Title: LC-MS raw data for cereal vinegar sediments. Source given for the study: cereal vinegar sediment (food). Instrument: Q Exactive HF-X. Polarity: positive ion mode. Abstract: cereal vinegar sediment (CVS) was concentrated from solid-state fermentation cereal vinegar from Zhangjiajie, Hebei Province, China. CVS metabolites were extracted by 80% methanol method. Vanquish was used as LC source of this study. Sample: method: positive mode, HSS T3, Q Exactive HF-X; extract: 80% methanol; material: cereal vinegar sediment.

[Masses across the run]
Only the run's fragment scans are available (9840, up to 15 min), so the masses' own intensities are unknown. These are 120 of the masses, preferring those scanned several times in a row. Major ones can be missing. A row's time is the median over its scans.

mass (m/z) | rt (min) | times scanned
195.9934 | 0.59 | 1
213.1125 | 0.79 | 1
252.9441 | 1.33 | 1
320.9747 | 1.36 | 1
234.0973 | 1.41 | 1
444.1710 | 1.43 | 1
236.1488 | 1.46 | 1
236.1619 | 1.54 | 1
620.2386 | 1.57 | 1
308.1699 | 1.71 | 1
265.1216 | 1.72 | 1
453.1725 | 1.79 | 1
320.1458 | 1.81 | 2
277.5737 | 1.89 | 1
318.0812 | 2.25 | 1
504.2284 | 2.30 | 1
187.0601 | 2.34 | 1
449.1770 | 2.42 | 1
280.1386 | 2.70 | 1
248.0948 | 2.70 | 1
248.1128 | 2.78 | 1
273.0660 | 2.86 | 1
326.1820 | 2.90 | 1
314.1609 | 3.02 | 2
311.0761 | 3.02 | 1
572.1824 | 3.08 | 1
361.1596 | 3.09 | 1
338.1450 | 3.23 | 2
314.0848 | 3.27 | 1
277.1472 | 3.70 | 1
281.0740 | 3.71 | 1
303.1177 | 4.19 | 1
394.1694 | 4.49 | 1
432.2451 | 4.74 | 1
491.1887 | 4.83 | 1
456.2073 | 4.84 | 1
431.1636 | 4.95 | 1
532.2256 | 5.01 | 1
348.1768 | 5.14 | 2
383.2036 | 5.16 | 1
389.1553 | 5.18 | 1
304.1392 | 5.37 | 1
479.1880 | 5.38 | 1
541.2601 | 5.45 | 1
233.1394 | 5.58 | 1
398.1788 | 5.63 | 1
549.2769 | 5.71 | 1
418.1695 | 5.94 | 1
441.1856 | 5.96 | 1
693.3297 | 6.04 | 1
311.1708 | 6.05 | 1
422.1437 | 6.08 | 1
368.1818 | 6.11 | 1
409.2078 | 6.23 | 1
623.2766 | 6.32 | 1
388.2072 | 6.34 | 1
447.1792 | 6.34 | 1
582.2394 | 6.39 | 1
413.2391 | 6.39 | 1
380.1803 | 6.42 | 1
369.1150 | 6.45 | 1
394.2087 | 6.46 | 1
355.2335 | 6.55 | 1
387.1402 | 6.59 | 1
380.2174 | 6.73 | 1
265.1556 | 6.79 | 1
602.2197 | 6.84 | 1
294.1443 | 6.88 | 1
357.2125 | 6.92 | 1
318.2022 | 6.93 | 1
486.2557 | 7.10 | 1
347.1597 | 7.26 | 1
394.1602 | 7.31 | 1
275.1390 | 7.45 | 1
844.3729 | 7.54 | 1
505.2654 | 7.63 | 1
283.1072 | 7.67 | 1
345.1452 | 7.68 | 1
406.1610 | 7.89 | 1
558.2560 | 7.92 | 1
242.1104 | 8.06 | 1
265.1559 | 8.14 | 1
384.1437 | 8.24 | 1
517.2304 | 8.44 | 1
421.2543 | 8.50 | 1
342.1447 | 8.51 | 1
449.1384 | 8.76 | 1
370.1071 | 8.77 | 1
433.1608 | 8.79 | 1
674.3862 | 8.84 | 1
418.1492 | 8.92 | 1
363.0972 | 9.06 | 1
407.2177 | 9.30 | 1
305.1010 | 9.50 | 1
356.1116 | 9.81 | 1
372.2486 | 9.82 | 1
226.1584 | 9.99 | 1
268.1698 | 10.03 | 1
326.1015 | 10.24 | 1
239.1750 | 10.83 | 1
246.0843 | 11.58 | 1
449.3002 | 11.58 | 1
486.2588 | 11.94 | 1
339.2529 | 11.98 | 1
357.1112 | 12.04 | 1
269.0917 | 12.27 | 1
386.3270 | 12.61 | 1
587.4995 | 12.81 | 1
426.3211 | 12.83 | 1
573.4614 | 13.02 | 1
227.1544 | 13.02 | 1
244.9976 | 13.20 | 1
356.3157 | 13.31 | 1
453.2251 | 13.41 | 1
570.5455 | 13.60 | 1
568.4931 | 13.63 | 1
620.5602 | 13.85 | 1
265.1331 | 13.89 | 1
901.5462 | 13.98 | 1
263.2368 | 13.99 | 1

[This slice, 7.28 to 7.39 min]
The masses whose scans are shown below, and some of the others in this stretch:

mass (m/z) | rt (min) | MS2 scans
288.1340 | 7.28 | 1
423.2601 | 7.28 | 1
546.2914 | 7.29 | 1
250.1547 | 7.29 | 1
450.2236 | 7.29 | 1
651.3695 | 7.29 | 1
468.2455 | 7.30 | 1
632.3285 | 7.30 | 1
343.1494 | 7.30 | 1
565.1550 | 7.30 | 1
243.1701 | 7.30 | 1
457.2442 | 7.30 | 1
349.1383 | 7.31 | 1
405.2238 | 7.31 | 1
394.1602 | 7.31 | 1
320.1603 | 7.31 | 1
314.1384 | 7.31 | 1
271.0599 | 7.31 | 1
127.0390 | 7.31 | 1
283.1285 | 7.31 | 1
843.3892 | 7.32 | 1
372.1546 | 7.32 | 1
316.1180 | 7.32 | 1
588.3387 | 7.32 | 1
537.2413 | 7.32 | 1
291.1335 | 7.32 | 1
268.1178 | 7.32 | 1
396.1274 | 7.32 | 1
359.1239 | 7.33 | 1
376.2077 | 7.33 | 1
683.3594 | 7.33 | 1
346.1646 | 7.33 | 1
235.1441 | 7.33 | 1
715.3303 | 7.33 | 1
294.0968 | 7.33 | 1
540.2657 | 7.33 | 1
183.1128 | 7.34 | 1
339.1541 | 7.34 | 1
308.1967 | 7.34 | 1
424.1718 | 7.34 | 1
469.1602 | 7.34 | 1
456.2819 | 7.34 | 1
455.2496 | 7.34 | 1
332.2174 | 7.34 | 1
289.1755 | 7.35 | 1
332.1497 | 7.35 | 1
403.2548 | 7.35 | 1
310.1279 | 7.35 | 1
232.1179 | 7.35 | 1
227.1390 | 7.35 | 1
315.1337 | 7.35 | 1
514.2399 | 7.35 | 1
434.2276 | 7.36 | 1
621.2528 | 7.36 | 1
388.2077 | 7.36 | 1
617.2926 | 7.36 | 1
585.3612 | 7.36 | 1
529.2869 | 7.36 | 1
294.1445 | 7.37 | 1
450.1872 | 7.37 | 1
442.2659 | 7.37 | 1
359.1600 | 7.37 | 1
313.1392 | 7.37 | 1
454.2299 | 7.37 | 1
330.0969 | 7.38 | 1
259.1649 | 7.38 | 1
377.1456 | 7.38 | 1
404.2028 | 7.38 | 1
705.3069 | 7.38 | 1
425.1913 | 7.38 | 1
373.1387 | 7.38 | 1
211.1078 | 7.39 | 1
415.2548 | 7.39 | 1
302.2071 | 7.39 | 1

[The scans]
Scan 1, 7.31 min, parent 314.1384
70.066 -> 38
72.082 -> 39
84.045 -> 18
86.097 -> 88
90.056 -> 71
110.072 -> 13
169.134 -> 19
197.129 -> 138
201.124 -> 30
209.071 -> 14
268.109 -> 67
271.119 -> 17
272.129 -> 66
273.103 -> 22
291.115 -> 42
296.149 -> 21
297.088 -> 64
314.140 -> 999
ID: Losses from the precursor: C2H2O to 272.129. Tentative composition C18H20NO4+. This ion alone may not settle the call.

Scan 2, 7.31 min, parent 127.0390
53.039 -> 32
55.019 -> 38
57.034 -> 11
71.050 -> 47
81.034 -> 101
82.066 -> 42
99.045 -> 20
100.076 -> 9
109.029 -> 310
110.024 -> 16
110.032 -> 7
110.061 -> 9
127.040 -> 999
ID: Ion formula C6H7O3+; adduct and structure open.

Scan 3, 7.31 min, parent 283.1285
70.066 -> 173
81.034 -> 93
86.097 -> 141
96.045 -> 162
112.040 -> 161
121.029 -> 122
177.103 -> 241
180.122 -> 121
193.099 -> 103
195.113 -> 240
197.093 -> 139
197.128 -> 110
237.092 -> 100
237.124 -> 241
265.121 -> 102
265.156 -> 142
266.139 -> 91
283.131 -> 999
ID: Tentative composition C13H19N2O5+.

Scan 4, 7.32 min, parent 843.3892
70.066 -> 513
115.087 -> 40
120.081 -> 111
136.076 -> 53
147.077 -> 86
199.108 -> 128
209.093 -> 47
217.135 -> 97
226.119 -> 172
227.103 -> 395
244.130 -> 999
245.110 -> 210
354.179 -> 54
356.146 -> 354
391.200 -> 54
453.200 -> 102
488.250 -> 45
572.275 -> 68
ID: C39H55N8O13+; most likely C39H54N8O13 as [M+H]+. No structure assigned.

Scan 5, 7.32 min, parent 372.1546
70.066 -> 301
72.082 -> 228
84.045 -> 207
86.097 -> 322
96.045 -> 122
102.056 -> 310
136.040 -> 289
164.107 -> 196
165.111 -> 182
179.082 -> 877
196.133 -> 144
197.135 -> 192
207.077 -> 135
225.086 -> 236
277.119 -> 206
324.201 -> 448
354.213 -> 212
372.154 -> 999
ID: Small ions: 102.056 C4H8NO2+, 86.097 C5H12N+, 84.045 C4H6NO+, 72.082 C4H10N+, 70.066 C4H8N+.

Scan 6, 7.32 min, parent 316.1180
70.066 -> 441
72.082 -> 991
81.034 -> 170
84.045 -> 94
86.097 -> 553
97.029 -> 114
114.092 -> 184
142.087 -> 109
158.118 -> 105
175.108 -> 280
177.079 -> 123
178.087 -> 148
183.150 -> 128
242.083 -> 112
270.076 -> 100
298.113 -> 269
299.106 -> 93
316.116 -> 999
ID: Losses from the precursor: C2H6O to 270.076. Small ions: 114.092 C6H12NO+, 86.097 C5H12N+, 81.034 C5H5O+, 72.082 C4H10N+, 70.066 C4H8N+. Ranked ion formulas (unconfirmed): C17H18NO5+, score 0.88. If right, neutral C17H17NO5, [M+H]+.

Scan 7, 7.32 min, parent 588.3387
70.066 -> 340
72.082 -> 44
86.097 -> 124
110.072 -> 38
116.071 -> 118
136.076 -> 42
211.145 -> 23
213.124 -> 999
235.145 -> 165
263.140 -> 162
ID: Ion formula C30H46N5O7+; adduct and structure open. Likely class: Polypeptides.

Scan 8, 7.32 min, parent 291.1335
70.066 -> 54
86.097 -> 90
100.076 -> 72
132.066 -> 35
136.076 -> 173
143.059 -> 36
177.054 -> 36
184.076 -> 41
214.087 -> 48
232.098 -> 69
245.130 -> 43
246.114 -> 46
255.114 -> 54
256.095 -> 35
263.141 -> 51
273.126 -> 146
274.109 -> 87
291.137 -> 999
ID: Losses from the precursor: NH3 to 274.109, CO to 263.141, 2 H2O to 255.114, CH3NO to 246.114. Tentative composition C15H19N2O4+.

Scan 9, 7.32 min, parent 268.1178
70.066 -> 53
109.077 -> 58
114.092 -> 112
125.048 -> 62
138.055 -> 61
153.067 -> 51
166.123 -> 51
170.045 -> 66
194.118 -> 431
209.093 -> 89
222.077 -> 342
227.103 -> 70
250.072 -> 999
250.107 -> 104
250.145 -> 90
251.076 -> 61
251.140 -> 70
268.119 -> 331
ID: Losses from the precursor: C2H6O to 222.077, C2H2O3 to 194.118. C13H18NO5+; most likely C13H17NO5 as [M+H]+. No structure assigned.

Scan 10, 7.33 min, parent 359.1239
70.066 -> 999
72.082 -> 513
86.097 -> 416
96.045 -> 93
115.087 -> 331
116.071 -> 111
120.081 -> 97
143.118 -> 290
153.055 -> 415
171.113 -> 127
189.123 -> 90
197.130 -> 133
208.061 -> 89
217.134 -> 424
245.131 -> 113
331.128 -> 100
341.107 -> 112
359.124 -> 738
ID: Level 4: C18H18N2O6 | [M+H]+.

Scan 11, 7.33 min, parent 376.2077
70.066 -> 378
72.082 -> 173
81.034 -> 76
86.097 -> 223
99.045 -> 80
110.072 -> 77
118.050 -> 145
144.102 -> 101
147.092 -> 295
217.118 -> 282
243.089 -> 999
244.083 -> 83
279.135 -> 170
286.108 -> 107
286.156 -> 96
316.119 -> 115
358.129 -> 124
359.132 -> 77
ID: C16H30N3O7+; most likely C16H29N3O7 as [M+H]+. No structure assigned. A better scan would help confirm this.

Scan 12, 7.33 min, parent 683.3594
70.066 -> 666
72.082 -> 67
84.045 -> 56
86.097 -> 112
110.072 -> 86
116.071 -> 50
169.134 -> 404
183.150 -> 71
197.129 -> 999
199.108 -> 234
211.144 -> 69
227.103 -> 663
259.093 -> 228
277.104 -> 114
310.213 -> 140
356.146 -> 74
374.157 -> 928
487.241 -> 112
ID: C31H51N6O11+; most likely C31H50N6O11 as [M+H]+. No structure assigned. Likely class: Polypeptides.

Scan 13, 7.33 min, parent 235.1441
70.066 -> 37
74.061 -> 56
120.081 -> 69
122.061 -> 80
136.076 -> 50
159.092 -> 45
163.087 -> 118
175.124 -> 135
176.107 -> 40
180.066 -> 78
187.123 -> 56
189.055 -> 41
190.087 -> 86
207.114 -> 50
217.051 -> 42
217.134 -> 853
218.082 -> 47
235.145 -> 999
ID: Ion formula C13H19N2O2+; adduct and structure open.

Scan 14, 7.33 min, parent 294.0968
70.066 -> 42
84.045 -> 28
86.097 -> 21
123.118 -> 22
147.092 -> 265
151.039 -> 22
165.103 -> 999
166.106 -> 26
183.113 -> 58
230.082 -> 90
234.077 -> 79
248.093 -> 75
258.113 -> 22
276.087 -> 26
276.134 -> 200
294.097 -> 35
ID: Tentative composition C14H16NO6+. Much of the strong signal is not assigned to this ion.

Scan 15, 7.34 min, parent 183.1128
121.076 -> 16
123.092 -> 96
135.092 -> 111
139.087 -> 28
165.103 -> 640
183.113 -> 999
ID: Ion formula C9H15N2O2+; adduct and structure open.

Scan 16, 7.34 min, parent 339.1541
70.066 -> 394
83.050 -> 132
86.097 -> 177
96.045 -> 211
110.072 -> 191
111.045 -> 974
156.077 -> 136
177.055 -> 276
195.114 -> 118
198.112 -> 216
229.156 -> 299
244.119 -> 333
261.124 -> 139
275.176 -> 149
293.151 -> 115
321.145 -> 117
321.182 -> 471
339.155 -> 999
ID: Losses from the precursor: H2O to 321.145, CH2O2 to 293.151. Tentative composition C16H23N2O6+. This ion alone may not settle the call.

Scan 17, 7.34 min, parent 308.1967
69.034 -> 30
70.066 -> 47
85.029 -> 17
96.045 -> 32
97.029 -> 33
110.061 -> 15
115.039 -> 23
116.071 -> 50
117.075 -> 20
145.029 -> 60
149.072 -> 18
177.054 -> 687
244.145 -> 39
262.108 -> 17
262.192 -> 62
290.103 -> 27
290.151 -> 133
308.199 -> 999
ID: Tentative composition C16H26N3O3+.

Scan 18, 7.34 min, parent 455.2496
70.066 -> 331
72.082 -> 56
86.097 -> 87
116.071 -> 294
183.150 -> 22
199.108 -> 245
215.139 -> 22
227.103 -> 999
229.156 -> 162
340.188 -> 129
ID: C21H35N4O7+; most likely C21H34N4O7 as [M+H]+. No structure assigned. Likely class: Polypeptides.
Ranked candidates for C21H34N4O7 [M+H]+: CCC(C)C(NC(=O)C(CCC(=O)O)NC(=O)C1CCCN1)C(=O)N1CCCC1C(=O)O (in silico) 0.07; CC(C)CC(NC(=O)C(CCC(=O)O)NC(=O)C1CCCN1)C(=O)N1CCCC1C(=O)O (in silico) 0.04; not listed 0.89

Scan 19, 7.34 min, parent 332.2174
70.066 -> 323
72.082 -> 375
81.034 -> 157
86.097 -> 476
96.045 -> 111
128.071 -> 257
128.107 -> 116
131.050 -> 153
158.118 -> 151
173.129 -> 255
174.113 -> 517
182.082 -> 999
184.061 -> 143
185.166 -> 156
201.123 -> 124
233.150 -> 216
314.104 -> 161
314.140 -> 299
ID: Small ions: 174.113 C8H16NO3+, 128.071 C6H10NO2+, 86.097 C5H12N+, 72.082 C4H10N+, 70.066 C4H8N+. Ranked ion formulas (unconfirmed): C15H30N3O5+, score 0.27.

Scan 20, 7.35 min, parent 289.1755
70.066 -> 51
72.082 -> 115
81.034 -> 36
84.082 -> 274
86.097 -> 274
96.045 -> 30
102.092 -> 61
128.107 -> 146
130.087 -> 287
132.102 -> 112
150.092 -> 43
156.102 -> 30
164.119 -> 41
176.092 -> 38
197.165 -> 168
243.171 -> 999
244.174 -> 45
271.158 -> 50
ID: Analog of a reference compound (CC(C)C(NCC(=O)NC(C(=O)O)C(C)C)C(=O)O); mass difference +14.0157, +CH2. Formula C13H24N2O5, [M+H]+. Treat the relationship as a lead only.

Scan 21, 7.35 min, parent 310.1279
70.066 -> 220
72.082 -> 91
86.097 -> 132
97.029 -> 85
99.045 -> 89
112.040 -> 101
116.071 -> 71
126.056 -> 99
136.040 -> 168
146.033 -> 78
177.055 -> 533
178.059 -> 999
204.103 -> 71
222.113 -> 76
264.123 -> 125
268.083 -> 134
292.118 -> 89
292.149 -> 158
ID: Losses from the precursor: C3H6 to 268.083, CH2O2 to 264.123. C15H20NO6+; most likely C15H19NO6 as [M+H]+. No structure assigned.

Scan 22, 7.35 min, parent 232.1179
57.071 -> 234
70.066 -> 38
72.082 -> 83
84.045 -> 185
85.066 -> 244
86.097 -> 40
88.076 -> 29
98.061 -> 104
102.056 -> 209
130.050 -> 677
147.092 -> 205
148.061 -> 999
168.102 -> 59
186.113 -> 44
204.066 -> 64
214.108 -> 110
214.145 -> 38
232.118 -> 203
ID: C10H18NO5+; most likely C10H17NO5 as [M+H]+. No structure assigned. Likely class: Carboxylic acids and derivatives.

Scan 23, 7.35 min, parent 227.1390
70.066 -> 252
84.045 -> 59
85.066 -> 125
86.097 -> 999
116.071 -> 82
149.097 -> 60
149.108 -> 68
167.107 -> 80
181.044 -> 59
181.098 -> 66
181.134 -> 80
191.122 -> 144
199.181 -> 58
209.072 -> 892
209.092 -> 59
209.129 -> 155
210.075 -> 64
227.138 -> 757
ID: Losses from the precursor: H2O to 209.129. C11H19N2O3+; most likely C11H18N2O3 as [M+H]+. No structure assigned. Likely class: Carboxylic acids and derivatives.

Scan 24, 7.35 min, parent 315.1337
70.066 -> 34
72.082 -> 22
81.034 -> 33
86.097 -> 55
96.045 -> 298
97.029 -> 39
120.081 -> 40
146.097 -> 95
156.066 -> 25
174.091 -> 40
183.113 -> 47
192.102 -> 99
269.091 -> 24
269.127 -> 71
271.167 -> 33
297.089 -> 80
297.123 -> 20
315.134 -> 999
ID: Ion formula C17H19N2O4+; adduct and structure open.
Ranked candidates for C17H19N2O4 [M]+: CC(C(=O)NC(Cc1ccccc1)C(=O)O)[n+]1cccc(O)c1 (in silico) 0.22; not listed 0.78

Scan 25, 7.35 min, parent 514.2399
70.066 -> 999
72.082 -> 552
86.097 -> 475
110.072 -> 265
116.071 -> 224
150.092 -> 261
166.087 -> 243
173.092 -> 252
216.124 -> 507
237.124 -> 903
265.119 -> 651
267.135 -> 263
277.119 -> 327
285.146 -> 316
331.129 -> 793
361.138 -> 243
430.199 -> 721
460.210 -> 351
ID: Losses from the precursor: 3 H2O to 460.210. Small ions: 173.092 C7H13N2O3+, 110.072 C5H8N3+, 86.097 C5H12N+, 72.082 C4H10N+, 70.066 C4H8N+.

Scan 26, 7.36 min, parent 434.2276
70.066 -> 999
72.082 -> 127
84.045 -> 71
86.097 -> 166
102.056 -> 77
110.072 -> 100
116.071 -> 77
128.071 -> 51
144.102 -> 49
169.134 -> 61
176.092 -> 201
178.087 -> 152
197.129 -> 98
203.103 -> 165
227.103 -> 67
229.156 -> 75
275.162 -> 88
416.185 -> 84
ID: Tentative composition C22H32N3O6+. This ion alone may not settle the call.

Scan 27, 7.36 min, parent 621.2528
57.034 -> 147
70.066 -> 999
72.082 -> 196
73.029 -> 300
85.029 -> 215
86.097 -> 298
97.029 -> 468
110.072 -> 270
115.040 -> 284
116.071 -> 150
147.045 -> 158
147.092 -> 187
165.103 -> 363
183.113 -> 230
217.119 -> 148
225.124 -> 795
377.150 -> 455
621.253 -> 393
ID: Small ions: 165.103 C9H13N2O+, 97.029 C5H5O2+, 86.097 C5H12N+, 73.029 C3H5O2+, 70.066 C4H8N+. Ranked ion formulas (unconfirmed): C28H33N10O7+, score 0.10.

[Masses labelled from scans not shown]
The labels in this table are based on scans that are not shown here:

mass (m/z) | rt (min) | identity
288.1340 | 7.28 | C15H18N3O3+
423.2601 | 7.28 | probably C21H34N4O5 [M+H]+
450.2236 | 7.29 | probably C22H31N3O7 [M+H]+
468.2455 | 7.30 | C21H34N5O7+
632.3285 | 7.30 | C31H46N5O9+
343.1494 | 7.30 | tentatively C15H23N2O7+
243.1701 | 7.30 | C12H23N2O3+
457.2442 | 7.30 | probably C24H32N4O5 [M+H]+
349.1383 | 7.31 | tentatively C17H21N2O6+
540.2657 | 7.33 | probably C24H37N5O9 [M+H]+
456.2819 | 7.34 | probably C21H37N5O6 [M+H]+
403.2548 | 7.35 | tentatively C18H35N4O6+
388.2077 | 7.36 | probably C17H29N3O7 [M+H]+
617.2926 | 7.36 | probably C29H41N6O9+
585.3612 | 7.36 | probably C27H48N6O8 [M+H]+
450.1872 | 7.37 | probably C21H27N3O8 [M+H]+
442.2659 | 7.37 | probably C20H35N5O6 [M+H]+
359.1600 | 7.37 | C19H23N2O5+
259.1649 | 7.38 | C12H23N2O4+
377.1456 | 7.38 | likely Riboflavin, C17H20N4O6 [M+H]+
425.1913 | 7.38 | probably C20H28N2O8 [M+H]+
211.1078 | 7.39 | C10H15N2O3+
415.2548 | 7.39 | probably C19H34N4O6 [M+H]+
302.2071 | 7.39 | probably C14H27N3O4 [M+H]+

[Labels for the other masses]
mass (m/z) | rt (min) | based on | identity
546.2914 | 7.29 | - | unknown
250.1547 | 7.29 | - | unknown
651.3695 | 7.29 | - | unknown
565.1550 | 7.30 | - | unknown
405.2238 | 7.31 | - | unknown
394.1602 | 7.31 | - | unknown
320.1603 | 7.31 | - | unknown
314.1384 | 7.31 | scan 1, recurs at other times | tentatively C18H20NO4+ (perhaps background, or a peak's tail)
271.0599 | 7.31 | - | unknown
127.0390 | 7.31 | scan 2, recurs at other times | C6H7O3+ (perhaps background, or a peak's tail)
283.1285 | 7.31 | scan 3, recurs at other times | tentatively C13H19N2O5+ (perhaps background, or a peak's tail)
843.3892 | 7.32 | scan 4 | probably C39H54N8O13 [M+H]+
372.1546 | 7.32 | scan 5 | unknown
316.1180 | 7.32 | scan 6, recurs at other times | unknown (perhaps background, or a peak's tail)
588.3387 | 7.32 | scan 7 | C30H46N5O7+
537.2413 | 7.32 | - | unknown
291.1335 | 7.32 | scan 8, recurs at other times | tentatively C15H19N2O4+ (perhaps background, or a peak's tail)
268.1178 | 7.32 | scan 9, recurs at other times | probably C13H17NO5 [M+H]+ (perhaps background, or a peak's tail)
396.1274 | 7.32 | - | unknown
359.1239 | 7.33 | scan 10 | probably C18H18N2O6 [M+H]+
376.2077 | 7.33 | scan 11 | probably C16H29N3O7 [M+H]+
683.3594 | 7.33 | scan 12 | probably C31H50N6O11 [M+H]+
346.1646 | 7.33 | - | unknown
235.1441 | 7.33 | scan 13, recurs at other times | C13H19N2O2+ (perhaps background, or a peak's tail)
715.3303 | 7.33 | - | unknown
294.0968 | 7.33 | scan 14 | tentatively C14H16NO6+ (the spectrum may be mixed)
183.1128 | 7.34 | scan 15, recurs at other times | C9H15N2O2+ (perhaps background, or a peak's tail)
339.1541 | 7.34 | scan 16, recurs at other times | tentatively C16H23N2O6+ (perhaps background, or a peak's tail)
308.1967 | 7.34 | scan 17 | tentatively C16H26N3O3+
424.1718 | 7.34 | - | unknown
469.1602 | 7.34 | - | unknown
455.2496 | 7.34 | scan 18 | probably C21H34N4O7 [M+H]+
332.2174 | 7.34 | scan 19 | unknown
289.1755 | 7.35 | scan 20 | probably C13H24N2O5 [M+H]+
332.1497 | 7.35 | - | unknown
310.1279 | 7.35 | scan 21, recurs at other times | probably C15H19NO6 [M+H]+ (perhaps background, or a peak's tail)
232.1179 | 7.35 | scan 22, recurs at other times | probably C10H17NO5 [M+H]+ (perhaps background, or a peak's tail)
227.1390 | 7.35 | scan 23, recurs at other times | probably C11H18N2O3 [M+H]+ (perhaps background, or a peak's tail)
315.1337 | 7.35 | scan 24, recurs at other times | C17H19N2O4+ (perhaps background, or a peak's tail)
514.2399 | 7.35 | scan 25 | unknown
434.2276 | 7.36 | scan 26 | tentatively C22H32N3O6+
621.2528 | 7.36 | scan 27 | unknown
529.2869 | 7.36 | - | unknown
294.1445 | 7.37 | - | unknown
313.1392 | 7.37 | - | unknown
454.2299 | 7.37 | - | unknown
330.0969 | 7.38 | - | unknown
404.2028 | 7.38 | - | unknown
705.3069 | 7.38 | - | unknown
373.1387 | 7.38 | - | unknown